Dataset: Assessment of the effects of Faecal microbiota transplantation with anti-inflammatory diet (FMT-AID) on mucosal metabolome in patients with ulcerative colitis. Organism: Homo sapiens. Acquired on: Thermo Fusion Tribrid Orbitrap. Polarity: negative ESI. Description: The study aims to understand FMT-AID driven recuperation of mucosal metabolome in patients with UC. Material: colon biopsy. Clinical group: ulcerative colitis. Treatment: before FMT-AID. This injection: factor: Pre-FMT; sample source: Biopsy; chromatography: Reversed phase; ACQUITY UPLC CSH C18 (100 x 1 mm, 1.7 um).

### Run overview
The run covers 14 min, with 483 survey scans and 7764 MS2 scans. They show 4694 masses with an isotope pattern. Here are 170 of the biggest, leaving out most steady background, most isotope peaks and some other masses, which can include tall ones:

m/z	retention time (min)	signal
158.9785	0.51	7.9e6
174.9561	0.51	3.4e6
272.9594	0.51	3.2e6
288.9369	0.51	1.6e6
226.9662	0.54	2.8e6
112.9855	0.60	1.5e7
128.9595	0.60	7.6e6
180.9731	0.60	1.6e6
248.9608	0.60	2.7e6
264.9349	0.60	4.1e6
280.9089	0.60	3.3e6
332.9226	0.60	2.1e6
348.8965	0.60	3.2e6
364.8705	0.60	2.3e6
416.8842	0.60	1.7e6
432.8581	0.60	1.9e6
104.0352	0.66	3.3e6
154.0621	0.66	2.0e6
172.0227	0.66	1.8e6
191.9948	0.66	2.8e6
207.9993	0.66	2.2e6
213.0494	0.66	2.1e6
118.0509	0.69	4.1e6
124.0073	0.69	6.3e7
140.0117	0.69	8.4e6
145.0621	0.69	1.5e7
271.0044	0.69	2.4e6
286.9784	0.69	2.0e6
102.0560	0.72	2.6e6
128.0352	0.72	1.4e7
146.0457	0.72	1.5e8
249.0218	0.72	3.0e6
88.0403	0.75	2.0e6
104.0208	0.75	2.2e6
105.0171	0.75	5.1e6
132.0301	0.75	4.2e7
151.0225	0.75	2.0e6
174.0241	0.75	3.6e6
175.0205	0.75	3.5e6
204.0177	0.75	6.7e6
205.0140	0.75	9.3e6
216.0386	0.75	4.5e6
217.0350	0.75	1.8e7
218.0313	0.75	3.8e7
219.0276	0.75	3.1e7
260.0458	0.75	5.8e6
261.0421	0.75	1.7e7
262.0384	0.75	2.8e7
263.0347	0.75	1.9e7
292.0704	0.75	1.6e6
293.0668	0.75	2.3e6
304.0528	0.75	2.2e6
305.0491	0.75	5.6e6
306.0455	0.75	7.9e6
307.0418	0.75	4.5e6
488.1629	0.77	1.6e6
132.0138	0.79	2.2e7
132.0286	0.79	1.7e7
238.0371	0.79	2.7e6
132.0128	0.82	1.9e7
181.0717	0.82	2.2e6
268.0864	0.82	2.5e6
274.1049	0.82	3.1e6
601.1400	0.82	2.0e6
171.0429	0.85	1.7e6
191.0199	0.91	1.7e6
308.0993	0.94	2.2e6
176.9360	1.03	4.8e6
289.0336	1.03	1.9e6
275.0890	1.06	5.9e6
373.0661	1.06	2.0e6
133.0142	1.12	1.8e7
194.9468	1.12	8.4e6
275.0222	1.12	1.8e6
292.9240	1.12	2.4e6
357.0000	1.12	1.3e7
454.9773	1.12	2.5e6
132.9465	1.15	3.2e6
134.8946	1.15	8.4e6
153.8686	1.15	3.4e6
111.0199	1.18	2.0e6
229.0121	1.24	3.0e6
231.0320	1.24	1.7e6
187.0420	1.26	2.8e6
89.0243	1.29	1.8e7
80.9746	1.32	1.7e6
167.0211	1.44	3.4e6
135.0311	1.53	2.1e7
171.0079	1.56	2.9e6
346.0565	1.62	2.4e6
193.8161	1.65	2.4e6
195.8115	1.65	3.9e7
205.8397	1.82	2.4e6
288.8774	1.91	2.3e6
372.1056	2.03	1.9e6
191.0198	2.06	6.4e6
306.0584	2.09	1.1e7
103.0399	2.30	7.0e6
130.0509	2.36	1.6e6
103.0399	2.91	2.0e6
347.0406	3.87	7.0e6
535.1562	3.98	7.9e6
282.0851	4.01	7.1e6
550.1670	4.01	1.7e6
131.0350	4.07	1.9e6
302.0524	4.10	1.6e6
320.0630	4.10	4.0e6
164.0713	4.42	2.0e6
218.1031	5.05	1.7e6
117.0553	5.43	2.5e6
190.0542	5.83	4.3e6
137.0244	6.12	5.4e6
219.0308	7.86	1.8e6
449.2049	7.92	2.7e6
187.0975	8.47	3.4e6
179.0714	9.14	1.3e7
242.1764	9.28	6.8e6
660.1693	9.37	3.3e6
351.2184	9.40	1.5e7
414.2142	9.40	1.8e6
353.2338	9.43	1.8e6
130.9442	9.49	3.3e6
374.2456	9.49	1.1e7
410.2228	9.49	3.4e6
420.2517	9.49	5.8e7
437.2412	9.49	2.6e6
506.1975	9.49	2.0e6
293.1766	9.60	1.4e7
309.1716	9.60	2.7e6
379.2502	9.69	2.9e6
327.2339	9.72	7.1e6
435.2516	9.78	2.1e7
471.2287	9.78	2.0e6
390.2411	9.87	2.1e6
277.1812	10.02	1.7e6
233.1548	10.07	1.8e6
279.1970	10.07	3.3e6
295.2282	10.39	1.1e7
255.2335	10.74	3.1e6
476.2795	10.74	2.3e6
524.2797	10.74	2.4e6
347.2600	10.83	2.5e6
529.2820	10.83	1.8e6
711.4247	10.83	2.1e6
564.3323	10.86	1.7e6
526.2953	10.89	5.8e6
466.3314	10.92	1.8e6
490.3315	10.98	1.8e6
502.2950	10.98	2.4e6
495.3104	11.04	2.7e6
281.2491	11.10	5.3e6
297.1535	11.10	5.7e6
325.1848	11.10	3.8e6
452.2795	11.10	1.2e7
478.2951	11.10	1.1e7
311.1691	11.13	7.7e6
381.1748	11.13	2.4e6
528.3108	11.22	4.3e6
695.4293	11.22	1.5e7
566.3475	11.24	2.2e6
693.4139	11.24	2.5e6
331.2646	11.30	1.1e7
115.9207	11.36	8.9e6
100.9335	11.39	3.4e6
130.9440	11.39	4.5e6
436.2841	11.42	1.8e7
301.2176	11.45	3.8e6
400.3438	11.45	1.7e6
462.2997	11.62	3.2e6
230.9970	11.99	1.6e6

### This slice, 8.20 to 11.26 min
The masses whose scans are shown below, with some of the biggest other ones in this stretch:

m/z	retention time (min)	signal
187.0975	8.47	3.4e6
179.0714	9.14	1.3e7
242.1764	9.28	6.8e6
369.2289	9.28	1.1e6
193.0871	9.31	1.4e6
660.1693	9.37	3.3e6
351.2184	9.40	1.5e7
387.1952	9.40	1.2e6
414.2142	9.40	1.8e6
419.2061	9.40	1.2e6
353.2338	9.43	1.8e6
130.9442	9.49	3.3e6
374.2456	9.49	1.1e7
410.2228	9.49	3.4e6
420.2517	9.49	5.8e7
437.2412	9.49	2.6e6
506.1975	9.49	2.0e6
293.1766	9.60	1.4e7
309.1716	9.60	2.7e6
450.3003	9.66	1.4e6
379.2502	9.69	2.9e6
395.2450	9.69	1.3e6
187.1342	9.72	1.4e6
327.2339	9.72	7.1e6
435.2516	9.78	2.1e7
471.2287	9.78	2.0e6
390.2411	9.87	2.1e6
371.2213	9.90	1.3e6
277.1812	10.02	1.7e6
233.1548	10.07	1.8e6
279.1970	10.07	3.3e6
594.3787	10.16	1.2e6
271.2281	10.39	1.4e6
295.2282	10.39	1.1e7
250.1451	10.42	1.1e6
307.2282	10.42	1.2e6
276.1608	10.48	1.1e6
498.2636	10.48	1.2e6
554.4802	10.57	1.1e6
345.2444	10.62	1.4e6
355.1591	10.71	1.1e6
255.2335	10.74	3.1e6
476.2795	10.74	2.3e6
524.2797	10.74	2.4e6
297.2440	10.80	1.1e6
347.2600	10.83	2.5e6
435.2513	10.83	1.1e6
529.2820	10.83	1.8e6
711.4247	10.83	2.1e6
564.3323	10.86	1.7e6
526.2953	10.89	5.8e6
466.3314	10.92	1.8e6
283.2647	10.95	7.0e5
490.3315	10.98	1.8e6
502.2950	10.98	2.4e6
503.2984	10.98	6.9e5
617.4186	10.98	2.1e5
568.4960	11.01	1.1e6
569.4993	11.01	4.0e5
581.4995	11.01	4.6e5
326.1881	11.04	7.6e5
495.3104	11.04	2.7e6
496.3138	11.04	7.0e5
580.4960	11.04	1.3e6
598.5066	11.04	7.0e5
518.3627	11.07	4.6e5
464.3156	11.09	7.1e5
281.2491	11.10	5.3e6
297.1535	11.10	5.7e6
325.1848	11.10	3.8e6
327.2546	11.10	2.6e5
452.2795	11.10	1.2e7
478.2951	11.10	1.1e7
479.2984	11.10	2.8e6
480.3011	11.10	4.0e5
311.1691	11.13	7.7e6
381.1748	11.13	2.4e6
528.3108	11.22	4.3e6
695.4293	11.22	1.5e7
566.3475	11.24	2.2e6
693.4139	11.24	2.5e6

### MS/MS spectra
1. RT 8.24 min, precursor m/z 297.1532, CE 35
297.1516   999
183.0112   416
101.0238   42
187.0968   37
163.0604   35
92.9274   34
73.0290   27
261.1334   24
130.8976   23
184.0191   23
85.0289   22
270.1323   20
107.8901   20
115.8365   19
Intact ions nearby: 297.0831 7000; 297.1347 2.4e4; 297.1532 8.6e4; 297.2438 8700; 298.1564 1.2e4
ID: Ion C16H25O3S-, likely [M-H]- of C16H26O3S; structure open. A better scan would help confirm this.
Structure candidates for C16H26O3S [M-H]-, most likely first:
- 4-decan-3-ylbenzenesulfonic acid, CCCCCCCC(CC)c1ccc(S(=O)(=O)O)cc1, p=0.17
- 4-decan-2-ylbenzenesulfonic acid, CCCCCCCCC(C)c1ccc(S(=O)(=O)O)cc1, p=0.06
- 4-decylbenzenesulfonic acid, CCCCCCCCCCc1ccc(S(=O)(=O)O)cc1, p=0.04
- 4-decan-5-ylbenzenesulfonic acid, CCCCCC(CCCC)c1ccc(S(=O)(=O)O)cc1, p=0.04
- C10-LAS, CCCCCCC(CCC)c1ccc(S(=O)(=O)O)cc1, p=0.03
- something else, p=0.66
Peak assignments:
- 73.0290 C3H5O2-
- 85.0289 C4H5O2-
- 101.0238 C4H5O3-
- 183.0112 C8H7O3S-
- 297.1516 precursor

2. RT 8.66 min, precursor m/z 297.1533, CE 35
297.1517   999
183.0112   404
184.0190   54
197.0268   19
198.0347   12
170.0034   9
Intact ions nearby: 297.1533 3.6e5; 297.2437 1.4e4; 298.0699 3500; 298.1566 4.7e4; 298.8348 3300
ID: Ion C16H25O3S-, likely [M-H]- of C16H26O3S; structure open. Class: Benzene and substituted derivatives.
Structure candidates for C16H26O3S [M-H]-, most likely first:
- 4-decan-3-ylbenzenesulfonic acid, CCCCCCCC(CC)c1ccc(S(=O)(=O)O)cc1, p=0.19
- 4-decan-2-ylbenzenesulfonic acid, CCCCCCCCC(C)c1ccc(S(=O)(=O)O)cc1, p=0.07
- 4-decylbenzenesulfonic acid, CCCCCCCCCCc1ccc(S(=O)(=O)O)cc1, p=0.05
- 4-decan-5-ylbenzenesulfonic acid, CCCCCC(CCCC)c1ccc(S(=O)(=O)O)cc1, p=0.04
- C10-LAS, CCCCCCC(CCC)c1ccc(S(=O)(=O)O)cc1, p=0.04
- something else, p=0.61
Peak assignments:
- 183.0112 C8H7O3S-
- 184.0190 C8H8O3S-•
- 197.0268 C9H9O3S-
- 297.1517 precursor

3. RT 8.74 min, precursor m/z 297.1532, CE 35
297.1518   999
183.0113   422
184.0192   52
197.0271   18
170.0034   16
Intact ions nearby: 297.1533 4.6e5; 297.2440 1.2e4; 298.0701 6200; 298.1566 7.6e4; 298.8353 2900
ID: Ion C16H25O3S-, likely [M-H]- of C16H26O3S; structure open. Class: Benzene and substituted derivatives.
Structure candidates for C16H26O3S [M-H]-, most likely first:
- 4-decan-3-ylbenzenesulfonic acid, CCCCCCCC(CC)c1ccc(S(=O)(=O)O)cc1, p=0.19
- 4-decan-2-ylbenzenesulfonic acid, CCCCCCCCC(C)c1ccc(S(=O)(=O)O)cc1, p=0.07
- 4-decylbenzenesulfonic acid, CCCCCCCCCCc1ccc(S(=O)(=O)O)cc1, p=0.05
- 4-decan-5-ylbenzenesulfonic acid, CCCCCC(CCCC)c1ccc(S(=O)(=O)O)cc1, p=0.04
- C10-LAS, CCCCCCC(CCC)c1ccc(S(=O)(=O)O)cc1, p=0.04
- something else, p=0.61
Peak assignments:
- 183.0113 C8H7O3S-
- 184.0192 C8H8O3S-•
- 197.0271 C9H9O3S-
- 297.1518 precursor

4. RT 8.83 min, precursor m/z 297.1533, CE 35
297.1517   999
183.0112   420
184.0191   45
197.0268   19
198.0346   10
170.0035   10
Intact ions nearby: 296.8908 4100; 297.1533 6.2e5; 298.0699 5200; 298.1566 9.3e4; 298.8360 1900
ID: Ion C16H25O3S-, likely [M-H]- of C16H26O3S; structure open. Class: Benzene and substituted derivatives.
Structure candidates for C16H26O3S [M-H]-, most likely first:
- 4-decan-3-ylbenzenesulfonic acid, CCCCCCCC(CC)c1ccc(S(=O)(=O)O)cc1, p=0.19
- 4-decan-2-ylbenzenesulfonic acid, CCCCCCCCC(C)c1ccc(S(=O)(=O)O)cc1, p=0.07
- 4-decylbenzenesulfonic acid, CCCCCCCCCCc1ccc(S(=O)(=O)O)cc1, p=0.05
- 4-decan-5-ylbenzenesulfonic acid, CCCCCC(CCCC)c1ccc(S(=O)(=O)O)cc1, p=0.04
- C10-LAS, CCCCCCC(CCC)c1ccc(S(=O)(=O)O)cc1, p=0.04
- something else, p=0.61
Peak assignments:
- 183.0112 C8H7O3S-
- 184.0191 C8H8O3S-•
- 197.0268 C9H9O3S-
- 297.1517 precursor

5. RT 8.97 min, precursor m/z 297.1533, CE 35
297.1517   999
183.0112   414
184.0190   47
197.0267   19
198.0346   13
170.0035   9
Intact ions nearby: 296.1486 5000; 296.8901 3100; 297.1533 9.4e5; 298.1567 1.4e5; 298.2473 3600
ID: Ion C16H25O3S-, likely [M-H]- of C16H26O3S; structure open.
Structure candidates for C16H26O3S [M-H]-, most likely first:
- 4-decan-3-ylbenzenesulfonic acid, CCCCCCCC(CC)c1ccc(S(=O)(=O)O)cc1, p=0.19
- 4-decan-2-ylbenzenesulfonic acid, CCCCCCCCC(C)c1ccc(S(=O)(=O)O)cc1, p=0.07
- 4-decylbenzenesulfonic acid, CCCCCCCCCCc1ccc(S(=O)(=O)O)cc1, p=0.05
- 4-decan-5-ylbenzenesulfonic acid, CCCCCC(CCCC)c1ccc(S(=O)(=O)O)cc1, p=0.04
- C10-LAS, CCCCCCC(CCC)c1ccc(S(=O)(=O)O)cc1, p=0.04
- something else, p=0.61
Peak assignments:
- 183.0112 C8H7O3S-
- 184.0190 C8H8O3S-•
- 197.0267 C9H9O3S-
- 297.1517 precursor

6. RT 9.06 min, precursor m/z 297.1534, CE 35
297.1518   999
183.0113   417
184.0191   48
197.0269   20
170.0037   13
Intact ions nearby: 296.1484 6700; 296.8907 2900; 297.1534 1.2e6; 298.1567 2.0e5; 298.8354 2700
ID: Ion C16H25O3S-, likely [M-H]- of C16H26O3S; structure open. Class: Benzene and substituted derivatives.
Structure candidates for C16H26O3S [M-H]-, most likely first:
- 4-decan-3-ylbenzenesulfonic acid, CCCCCCCC(CC)c1ccc(S(=O)(=O)O)cc1, p=0.19
- 4-decan-2-ylbenzenesulfonic acid, CCCCCCCCC(C)c1ccc(S(=O)(=O)O)cc1, p=0.07
- 4-decylbenzenesulfonic acid, CCCCCCCCCCc1ccc(S(=O)(=O)O)cc1, p=0.05
- 4-decan-5-ylbenzenesulfonic acid, CCCCCC(CCCC)c1ccc(S(=O)(=O)O)cc1, p=0.04
- C10-LAS, CCCCCCC(CCC)c1ccc(S(=O)(=O)O)cc1, p=0.04
- something else, p=0.61
Peak assignments:
- 183.0113 C8H7O3S-
- 184.0191 C8H8O3S-•
- 197.0269 C9H9O3S-
- 297.1518 precursor

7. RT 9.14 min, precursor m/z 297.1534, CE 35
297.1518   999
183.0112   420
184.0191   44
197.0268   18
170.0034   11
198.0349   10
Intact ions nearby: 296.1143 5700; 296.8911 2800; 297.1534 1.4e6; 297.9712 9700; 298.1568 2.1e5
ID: Ion C16H25O3S-, likely [M-H]- of C16H26O3S; structure open. Class: Benzene and substituted derivatives.
Structure candidates for C16H26O3S [M-H]-, most likely first:
- 4-decan-3-ylbenzenesulfonic acid, CCCCCCCC(CC)c1ccc(S(=O)(=O)O)cc1, p=0.19
- 4-decan-2-ylbenzenesulfonic acid, CCCCCCCCC(C)c1ccc(S(=O)(=O)O)cc1, p=0.07
- 4-decylbenzenesulfonic acid, CCCCCCCCCCc1ccc(S(=O)(=O)O)cc1, p=0.05
- 4-decan-5-ylbenzenesulfonic acid, CCCCCC(CCCC)c1ccc(S(=O)(=O)O)cc1, p=0.04
- C10-LAS, CCCCCCC(CCC)c1ccc(S(=O)(=O)O)cc1, p=0.04
- something else, p=0.61
Peak assignments:
- 183.0112 C8H7O3S-
- 184.0191 C8H8O3S-•
- 197.0268 C9H9O3S-
- 297.1518 precursor

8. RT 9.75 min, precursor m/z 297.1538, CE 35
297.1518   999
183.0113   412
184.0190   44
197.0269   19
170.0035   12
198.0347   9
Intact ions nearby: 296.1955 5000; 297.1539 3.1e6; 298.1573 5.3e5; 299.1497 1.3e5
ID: Ion C16H25O3S-, likely [M-H]- of C16H26O3S; structure open. Class: Benzene and substituted derivatives.
Structure candidates for C16H26O3S [M-H]-, most likely first:
- 4-decan-3-ylbenzenesulfonic acid, CCCCCCCC(CC)c1ccc(S(=O)(=O)O)cc1, p=0.19
- 4-decan-2-ylbenzenesulfonic acid, CCCCCCCCC(C)c1ccc(S(=O)(=O)O)cc1, p=0.07
- 4-decylbenzenesulfonic acid, CCCCCCCCCCc1ccc(S(=O)(=O)O)cc1, p=0.05
- 4-decan-5-ylbenzenesulfonic acid, CCCCCC(CCCC)c1ccc(S(=O)(=O)O)cc1, p=0.04
- C10-LAS, CCCCCCC(CCC)c1ccc(S(=O)(=O)O)cc1, p=0.04
- something else, p=0.61
Peak assignments:
- 183.0113 C8H7O3S-
- 184.0190 C8H8O3S-•
- 197.0269 C9H9O3S-
- 297.1518 precursor

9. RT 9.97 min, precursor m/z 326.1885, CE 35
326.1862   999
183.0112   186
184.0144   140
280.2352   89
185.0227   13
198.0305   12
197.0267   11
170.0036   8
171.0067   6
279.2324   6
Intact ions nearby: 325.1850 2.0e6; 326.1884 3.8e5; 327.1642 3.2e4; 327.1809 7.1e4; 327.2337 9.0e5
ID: Ion formula C18H29O3S-; adduct and structure open. What was isolated is the M+1 isotope of that ion.

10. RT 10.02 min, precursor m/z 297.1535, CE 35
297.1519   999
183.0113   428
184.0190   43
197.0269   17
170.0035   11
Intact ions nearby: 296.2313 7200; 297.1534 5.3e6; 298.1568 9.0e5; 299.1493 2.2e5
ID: Ion C16H25O3S-, likely [M-H]- of C16H26O3S; structure open. Class: Benzene and substituted derivatives.
Structure candidates for C16H26O3S [M-H]-, most likely first:
- 4-decan-3-ylbenzenesulfonic acid, CCCCCCCC(CC)c1ccc(S(=O)(=O)O)cc1, p=0.19
- 4-decan-2-ylbenzenesulfonic acid, CCCCCCCCC(C)c1ccc(S(=O)(=O)O)cc1, p=0.07
- 4-decylbenzenesulfonic acid, CCCCCCCCCCc1ccc(S(=O)(=O)O)cc1, p=0.05
- 4-decan-5-ylbenzenesulfonic acid, CCCCCC(CCCC)c1ccc(S(=O)(=O)O)cc1, p=0.04
- C10-LAS, CCCCCCC(CCC)c1ccc(S(=O)(=O)O)cc1, p=0.04
- something else, p=0.61
Peak assignments:
- 183.0113 C8H7O3S-
- 184.0190 C8H8O3S-•
- 197.0269 C9H9O3S-
- 297.1519 precursor

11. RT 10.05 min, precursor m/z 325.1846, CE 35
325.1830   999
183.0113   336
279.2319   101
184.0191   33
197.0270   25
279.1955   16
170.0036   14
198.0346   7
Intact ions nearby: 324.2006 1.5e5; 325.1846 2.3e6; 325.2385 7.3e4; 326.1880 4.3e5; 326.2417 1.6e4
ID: Ion formula C18H29O3S-; adduct and structure open. Class: Benzene and substituted derivatives.
Peak assignments:
- 183.0113 C8H7O3S-
- 197.0270 C9H9O3S-
- 279.1955 C17H27O3-
- 325.1830 precursor

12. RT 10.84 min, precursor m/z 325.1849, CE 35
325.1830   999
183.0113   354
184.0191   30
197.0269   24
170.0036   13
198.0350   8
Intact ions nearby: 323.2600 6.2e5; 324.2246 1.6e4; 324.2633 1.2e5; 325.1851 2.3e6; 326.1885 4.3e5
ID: Tentatively 4-dodecan-6-ylbenzenesulfonic acid, CCCCCCC(CCCCC)c1ccc(S(=O)(=O)O)cc1 or a related isomer (C18H30O3S, [M-H]-). Class: Benzene and substituted derivatives.
Peak assignments:
- 183.0113 C8H7O3S-
- 197.0269 C9H9O3S-
- 325.1830 precursor

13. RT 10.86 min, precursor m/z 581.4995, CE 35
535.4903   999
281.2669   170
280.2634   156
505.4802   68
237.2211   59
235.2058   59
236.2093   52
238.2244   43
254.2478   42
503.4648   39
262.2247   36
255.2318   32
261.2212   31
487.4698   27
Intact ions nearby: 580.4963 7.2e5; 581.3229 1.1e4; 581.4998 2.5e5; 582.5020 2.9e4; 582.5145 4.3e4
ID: Ion formula C35H66NO5-; adduct and structure open. What was isolated is the M+1 isotope of that ion.

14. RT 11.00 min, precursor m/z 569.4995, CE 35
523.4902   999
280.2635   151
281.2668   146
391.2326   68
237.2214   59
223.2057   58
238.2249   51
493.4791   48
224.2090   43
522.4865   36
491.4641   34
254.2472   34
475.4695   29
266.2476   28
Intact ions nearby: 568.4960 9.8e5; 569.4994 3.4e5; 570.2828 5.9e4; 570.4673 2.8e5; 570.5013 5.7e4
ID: Ion formula C34H66NO5-; adduct and structure open. What was isolated is the M+1 isotope of that ion.

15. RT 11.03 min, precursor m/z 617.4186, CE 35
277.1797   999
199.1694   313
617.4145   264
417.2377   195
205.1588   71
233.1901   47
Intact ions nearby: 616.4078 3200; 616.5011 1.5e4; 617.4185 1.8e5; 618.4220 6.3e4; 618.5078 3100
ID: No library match. Formula candidates: C33H62O8P- 0.62; C35H57N2O7- 0.35. The first would be C33H63O8P as [M-H]-. If C33H62O8P-: assigned product ions: 417.2377 C21H38O6P-, 277.1797 C17H25O3-, 233.1901 C16H25O-, 205.1588 C14H21O-, 199.1694 C12H23O2-.

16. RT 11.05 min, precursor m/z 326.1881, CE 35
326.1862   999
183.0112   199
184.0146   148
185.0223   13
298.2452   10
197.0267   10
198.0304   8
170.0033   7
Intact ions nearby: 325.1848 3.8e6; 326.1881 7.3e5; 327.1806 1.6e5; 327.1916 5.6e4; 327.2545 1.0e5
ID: Tentatively 4-dodecan-6-ylbenzenesulfonic acid, CCCCCCC(CCCCC)c1ccc(S(=O)(=O)O)cc1 or a related isomer (C18H30O3S, [M-H]-). What was isolated is the M+1 isotope of that ion.

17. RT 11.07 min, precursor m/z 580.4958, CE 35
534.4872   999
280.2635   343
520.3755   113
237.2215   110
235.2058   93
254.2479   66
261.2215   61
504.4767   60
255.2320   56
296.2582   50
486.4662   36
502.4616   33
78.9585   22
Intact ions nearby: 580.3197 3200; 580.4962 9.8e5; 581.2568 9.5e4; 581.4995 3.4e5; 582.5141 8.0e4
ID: Likely the lipid Cer 34:2;O2 (C34H65NO3, [M+HCOO]-).
Peak assignments:
- 235.2058 C16H27O-
- 237.2215 C16H29O-
- 254.2479 C16H32NO-
- 255.2320 C16H31O2-
- 261.2215 C18H29O-
- 280.2635 C18H34NO-
- 296.2582 C18H34NO2-
- 504.4767 C33H62NO2-
- 534.4872 C34H64NO3-

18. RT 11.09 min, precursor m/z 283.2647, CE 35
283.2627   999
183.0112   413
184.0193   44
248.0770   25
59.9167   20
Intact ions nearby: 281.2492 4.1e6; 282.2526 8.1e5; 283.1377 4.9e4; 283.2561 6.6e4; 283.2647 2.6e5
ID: Ion formula C18H35O2-; adduct and structure open.

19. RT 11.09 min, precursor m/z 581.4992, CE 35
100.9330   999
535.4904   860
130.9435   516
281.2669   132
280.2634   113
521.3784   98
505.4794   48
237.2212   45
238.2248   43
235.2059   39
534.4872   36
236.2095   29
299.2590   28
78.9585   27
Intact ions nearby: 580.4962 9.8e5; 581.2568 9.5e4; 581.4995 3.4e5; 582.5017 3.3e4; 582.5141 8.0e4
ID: Ion formula C35H66NO5-; adduct and structure open. What was isolated is the M+1 isotope of that ion.

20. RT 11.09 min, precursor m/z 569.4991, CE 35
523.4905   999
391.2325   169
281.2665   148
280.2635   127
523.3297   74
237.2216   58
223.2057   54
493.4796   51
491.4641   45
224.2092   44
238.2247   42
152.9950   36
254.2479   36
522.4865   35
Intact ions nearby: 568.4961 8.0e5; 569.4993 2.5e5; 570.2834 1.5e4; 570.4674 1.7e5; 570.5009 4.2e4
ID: Ion formula C34H66NO5-; adduct and structure open. What was isolated is the M+1 isotope of that ion.

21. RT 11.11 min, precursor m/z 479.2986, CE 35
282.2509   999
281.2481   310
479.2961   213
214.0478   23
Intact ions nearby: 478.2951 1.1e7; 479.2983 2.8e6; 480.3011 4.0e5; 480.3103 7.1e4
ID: Ion formula C23H45NO7P-; adduct and structure open. What was isolated is the M+1 isotope of that ion.

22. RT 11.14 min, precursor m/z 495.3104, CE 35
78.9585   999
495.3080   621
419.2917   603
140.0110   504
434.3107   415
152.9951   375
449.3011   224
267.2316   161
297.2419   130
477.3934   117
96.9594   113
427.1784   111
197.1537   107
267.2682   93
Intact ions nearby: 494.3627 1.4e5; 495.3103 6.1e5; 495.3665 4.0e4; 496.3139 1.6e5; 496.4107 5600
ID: Ion formula probably C24H48O8P-. A better scan would help confirm this.
Peak assignments:
- 78.9585 O3P-
- 140.0110 C6H4O4-•
- 152.9951 C3H6O5P-
- 197.1537 C12H21O2-
- 267.2316 C17H31O2-
- 267.2682 C18H35O-
- 297.2419 C18H33O3-
- 419.2917 C22H44O5P-
- 449.3011 C23H46O6P-
- 495.3080 precursor

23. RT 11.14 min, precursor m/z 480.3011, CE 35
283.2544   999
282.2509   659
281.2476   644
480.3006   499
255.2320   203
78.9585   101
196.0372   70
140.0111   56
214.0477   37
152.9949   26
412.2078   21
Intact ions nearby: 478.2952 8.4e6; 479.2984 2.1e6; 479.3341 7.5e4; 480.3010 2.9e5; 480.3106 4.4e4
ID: Tentatively the lipid LPE 18:1 (C23H46NO7P, [M-H]-). What was isolated is the M+2 isotope of that ion.

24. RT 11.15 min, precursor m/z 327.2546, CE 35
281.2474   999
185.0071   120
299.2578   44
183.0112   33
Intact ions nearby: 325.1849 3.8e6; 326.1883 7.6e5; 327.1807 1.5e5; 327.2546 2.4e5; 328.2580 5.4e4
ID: Ion formula C19H35O4-; adduct and structure open. Class: Fatty Acyls.
Peak assignments:
- 281.2474 C18H33O2-
- 299.2578 C18H35O3-

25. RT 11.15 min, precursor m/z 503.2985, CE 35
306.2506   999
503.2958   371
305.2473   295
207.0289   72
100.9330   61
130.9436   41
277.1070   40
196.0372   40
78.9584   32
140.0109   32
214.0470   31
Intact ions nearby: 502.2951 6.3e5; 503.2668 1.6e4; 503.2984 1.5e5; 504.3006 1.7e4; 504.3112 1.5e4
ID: Ion formula C25H45NO7P-; adduct and structure open. What was isolated is the M+1 isotope of that ion.

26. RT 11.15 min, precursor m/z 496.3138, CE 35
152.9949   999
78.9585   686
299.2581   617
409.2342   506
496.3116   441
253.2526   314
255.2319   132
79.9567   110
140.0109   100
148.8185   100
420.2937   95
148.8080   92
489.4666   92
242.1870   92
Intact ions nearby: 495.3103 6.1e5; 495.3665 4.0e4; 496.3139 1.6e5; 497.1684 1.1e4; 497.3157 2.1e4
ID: Ion formula probably C24H48O8P-. What was isolated is the M+1 isotope of that ion.

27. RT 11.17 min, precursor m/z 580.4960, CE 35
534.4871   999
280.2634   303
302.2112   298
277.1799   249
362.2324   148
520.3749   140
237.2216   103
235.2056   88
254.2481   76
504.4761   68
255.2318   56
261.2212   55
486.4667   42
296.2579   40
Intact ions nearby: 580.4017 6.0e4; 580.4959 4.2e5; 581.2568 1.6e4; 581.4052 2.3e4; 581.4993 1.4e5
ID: Likely the lipid Cer 34:2;O2 (C34H65NO3, [M+HCOO]-).
Peak assignments:
- 235.2056 C16H27O-
- 237.2216 C16H29O-
- 254.2481 C16H32NO-
- 255.2318 C16H31O2-
- 261.2212 C18H29O-
- 277.1799 C17H25O3-
- 280.2634 C18H34NO-
- 296.2579 C18H34NO2-
- 302.2112 C19H28NO2-
- 486.4667 C33H60NO-
- 504.4761 C33H62NO2-
- 534.4871 C34H64NO3-

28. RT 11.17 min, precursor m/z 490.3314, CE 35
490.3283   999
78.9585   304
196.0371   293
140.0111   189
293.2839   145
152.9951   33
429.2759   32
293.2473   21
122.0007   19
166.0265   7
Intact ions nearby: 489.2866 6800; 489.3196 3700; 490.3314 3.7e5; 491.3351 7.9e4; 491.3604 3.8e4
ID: Ion formula C25H49NO6P-; adduct and structure open. Class: Glycerophospholipids.
Peak assignments:
- 78.9585 O3P-
- 122.0007 C2H5NO3P-
- 140.0111 C2H7NO4P-
- 152.9951 C3H6O5P-
- 196.0371 C5H11NO5P-
- 293.2473 C19H33O2-
- 293.2839 C20H37O-
- 429.2759 C23H42O5P-
- 490.3283 precursor

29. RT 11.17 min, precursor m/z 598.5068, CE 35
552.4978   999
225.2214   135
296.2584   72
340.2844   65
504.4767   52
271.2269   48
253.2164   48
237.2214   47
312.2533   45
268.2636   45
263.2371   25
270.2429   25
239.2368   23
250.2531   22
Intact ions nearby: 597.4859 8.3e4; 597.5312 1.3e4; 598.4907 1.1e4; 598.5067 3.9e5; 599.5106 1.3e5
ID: Ion formula C35H68NO6-; adduct and structure open.
Peak assignments:
- 225.2214 C15H29O-
- 237.2214 C16H29O-
- 253.2164 C16H29O2-
- 268.2636 C17H34NO-
- 271.2269 C16H31O3-
- 296.2584 C18H34NO2-
- 312.2533 C18H34NO3-
- 340.2844 C20H38NO3-
- 504.4767 C33H62NO2-
- 552.4978 C34H66NO4-

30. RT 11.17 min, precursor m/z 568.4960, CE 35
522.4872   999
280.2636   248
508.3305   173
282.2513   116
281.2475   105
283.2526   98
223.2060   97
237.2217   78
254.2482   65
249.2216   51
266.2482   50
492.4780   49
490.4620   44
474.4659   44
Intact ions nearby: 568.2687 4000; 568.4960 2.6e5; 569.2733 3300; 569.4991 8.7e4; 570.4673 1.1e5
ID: Ion C34H66NO5-, likely [M+HCOO]- of C33H65NO3; structure open. Class: Sphingolipids.
Peak assignments:
- 223.2060 C15H27O-
- 237.2217 C16H29O-
- 249.2216 C17H29O-
- 254.2482 C16H32NO-
- 266.2482 C17H32NO-
- 280.2636 C18H34NO-
- 281.2475 C18H33O2-
- 474.4659 C32H60NO-
- 490.4620 C32H60NO2-
- 492.4780 C32H62NO2-
- 522.4872 C33H64NO3-

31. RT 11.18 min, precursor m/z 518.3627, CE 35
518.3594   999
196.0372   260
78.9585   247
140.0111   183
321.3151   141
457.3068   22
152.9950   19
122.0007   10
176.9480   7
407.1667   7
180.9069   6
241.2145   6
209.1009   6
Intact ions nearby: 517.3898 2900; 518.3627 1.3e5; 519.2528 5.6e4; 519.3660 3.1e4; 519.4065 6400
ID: Ion formula C27H53NO6P-; adduct and structure open. Class: Glycerophospholipids.
Peak assignments:
- 78.9585 O3P-
- 140.0111 C2H7NO4P-
- 152.9950 C3H6O5P-
- 196.0372 C5H11NO5P-
- 321.3151 C22H41O-
- 457.3068 C25H46O5P-
- 518.3594 precursor

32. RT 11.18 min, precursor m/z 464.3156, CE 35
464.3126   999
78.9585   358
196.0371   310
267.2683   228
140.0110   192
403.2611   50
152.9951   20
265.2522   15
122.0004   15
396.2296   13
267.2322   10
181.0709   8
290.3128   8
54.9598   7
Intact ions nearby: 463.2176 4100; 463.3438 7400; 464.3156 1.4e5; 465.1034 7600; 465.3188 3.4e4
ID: Ion formula C23H47NO6P-; adduct and structure open.
Peak assignments:
- 78.9585 O3P-
- 122.0004 C2H5NO3P-
- 140.0110 C2H7NO4P-
- 152.9951 C3H6O5P-
- 196.0371 C5H11NO5P-
- 265.2522 C18H33O-
- 267.2683 C18H35O-
- 403.2611 C21H40O5P-
- 464.3126 precursor

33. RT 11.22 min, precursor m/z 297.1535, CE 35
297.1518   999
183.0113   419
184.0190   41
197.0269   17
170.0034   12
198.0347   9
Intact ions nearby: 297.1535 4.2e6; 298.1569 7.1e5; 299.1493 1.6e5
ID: Ion C16H25O3S-, likely [M-H]- of C16H26O3S; structure open. Class: Benzene and substituted derivatives.
Structure candidates for C16H26O3S [M-H]-, most likely first:
- 4-decan-3-ylbenzenesulfonic acid, CCCCCCCC(CC)c1ccc(S(=O)(=O)O)cc1, p=0.19
- 4-decan-2-ylbenzenesulfonic acid, CCCCCCCCC(C)c1ccc(S(=O)(=O)O)cc1, p=0.07
- 4-decylbenzenesulfonic acid, CCCCCCCCCCc1ccc(S(=O)(=O)O)cc1, p=0.05
- 4-decan-5-ylbenzenesulfonic acid, CCCCCC(CCCC)c1ccc(S(=O)(=O)O)cc1, p=0.04
- C10-LAS, CCCCCCC(CCC)c1ccc(S(=O)(=O)O)cc1, p=0.04
- something else, p=0.61
Peak assignments:
- 183.0113 C8H7O3S-
- 197.0269 C9H9O3S-
- 297.1518 precursor

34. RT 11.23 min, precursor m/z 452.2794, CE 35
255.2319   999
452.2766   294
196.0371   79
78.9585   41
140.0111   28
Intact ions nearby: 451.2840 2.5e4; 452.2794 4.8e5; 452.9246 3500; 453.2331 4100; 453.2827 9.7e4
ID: lysophosphatidylethanolamine; LPE 16:0; C21H44NO7P; [M-H]-. The spectrum gives chain length, not branching or attachment site.
Peak assignments:
- 78.9585 O3P-
- 196.0371 C5H11NO5P-
- 255.2319 C16H31O2-
- 452.2766 precursor

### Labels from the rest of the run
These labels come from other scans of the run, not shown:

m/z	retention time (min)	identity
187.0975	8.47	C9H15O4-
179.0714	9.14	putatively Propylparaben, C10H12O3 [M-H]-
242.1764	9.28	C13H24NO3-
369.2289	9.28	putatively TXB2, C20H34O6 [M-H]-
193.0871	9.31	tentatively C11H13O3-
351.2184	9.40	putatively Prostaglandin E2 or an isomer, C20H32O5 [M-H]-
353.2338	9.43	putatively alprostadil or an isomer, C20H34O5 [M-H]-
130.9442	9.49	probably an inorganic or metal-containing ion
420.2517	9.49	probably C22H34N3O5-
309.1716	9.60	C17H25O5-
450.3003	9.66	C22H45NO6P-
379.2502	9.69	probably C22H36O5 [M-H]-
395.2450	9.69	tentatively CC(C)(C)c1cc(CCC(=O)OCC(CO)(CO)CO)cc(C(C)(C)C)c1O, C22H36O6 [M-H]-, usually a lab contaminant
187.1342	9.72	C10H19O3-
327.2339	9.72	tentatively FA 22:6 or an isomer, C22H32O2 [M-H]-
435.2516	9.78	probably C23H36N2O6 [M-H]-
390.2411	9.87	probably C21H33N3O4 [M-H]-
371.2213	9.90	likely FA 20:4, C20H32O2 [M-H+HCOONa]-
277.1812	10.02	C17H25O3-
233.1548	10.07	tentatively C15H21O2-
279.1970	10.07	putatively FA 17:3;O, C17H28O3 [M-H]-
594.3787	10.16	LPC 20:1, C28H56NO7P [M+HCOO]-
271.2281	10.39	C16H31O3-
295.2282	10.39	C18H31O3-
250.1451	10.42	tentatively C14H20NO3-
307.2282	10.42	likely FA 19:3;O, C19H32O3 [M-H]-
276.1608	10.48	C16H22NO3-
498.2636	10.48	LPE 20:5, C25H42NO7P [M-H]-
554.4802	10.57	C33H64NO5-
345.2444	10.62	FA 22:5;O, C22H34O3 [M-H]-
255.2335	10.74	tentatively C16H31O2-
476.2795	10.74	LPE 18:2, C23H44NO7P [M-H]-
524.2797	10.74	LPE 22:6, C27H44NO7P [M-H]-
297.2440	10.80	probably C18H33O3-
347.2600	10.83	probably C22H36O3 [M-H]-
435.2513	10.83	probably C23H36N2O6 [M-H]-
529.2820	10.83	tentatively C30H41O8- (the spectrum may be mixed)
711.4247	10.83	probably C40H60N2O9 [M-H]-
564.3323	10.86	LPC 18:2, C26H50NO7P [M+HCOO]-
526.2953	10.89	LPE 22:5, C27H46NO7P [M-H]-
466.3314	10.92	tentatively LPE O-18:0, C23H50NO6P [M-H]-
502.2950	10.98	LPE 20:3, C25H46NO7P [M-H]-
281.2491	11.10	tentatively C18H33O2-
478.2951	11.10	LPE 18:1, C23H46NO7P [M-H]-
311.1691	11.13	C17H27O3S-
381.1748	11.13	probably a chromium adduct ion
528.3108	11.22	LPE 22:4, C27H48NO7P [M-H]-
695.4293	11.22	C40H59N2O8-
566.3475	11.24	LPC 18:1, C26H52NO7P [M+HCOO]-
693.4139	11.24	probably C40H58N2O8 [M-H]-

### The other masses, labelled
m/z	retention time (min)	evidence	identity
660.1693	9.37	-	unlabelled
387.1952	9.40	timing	probably [M+Cl]- of the molecule that gives 351.2184 (putatively Prostaglandin E2 or an isomer)
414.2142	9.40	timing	probably [M+NO3]- of the molecule that gives 351.2184 (putatively Prostaglandin E2 or an isomer)
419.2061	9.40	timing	probably [M-H+HCOONa]- of the molecule that gives 351.2184 (putatively Prostaglandin E2 or an isomer)
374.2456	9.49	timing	probably [M-H]- of the molecule that gives 420.2517 (C21H33N3O3)
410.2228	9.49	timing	probably [M+Cl]- of the molecule that gives 420.2517 (C21H33N3O3)
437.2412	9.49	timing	probably [M+NO3]- of the molecule that gives 420.2517 (C21H33N3O3)
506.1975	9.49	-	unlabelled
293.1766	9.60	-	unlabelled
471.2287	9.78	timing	probably [M+Cl]- of the molecule that gives 435.2516 (C23H36N2O6)
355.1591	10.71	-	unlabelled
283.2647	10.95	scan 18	probably C18H35O2-
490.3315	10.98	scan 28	C25H49NO6P-
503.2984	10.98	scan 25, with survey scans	probably an isotope peak of 502.2950
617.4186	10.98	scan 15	unlabelled
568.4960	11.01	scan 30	probably C33H65NO3 [M+HCOO]-
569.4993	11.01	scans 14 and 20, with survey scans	probably an isotope peak of 568.4960
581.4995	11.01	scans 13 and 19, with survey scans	probably an isotope peak of 580.4960
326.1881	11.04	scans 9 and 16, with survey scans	probably an isotope peak of 325.1848
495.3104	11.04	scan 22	tentatively C24H48O8P-
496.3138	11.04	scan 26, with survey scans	probably an isotope peak of 495.3104
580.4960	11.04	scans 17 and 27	likely Cer 34:2;O2, C34H65NO3 [M+HCOO]-
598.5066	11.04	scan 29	C35H68NO6-
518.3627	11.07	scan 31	C27H53NO6P-
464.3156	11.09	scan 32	C23H47NO6P-
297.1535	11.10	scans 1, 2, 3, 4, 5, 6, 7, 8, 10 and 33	probably C16H26O3S [M-H]-
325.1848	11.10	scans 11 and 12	tentatively 4-dodecan-6-ylbenzenesulfonic acid or an isomer, C18H30O3S [M-H]-, usually a lab contaminant
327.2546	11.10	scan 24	C19H35O4-
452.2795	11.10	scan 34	LPE 16:0, C21H44NO7P [M-H]-
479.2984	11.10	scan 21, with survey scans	probably an isotope peak of 478.2951
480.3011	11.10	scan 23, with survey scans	probably an isotope peak of 478.2951

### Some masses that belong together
- At 9.40 min, 4 masses probably come from one molecule, putatively Prostaglandin E2 or an isomer (C20H32O5): 351.2184 [M-H]-, 387.1952 [M+Cl]-, 414.2142 [M+NO3]- and 419.2061 [M-H+HCOONa]-.
- At 9.49 min, 4 masses probably come from one molecule, C21H33N3O3: 420.2517 [M+HCOO]-, 374.2456 [M-H]-, 410.2228 [M+Cl]- and 437.2412 [M+NO3]-.
- At 9.78 min, 2 masses probably come from one molecule, C23H36N2O6: 435.2516 [M-H]- and 471.2287 [M+Cl]-.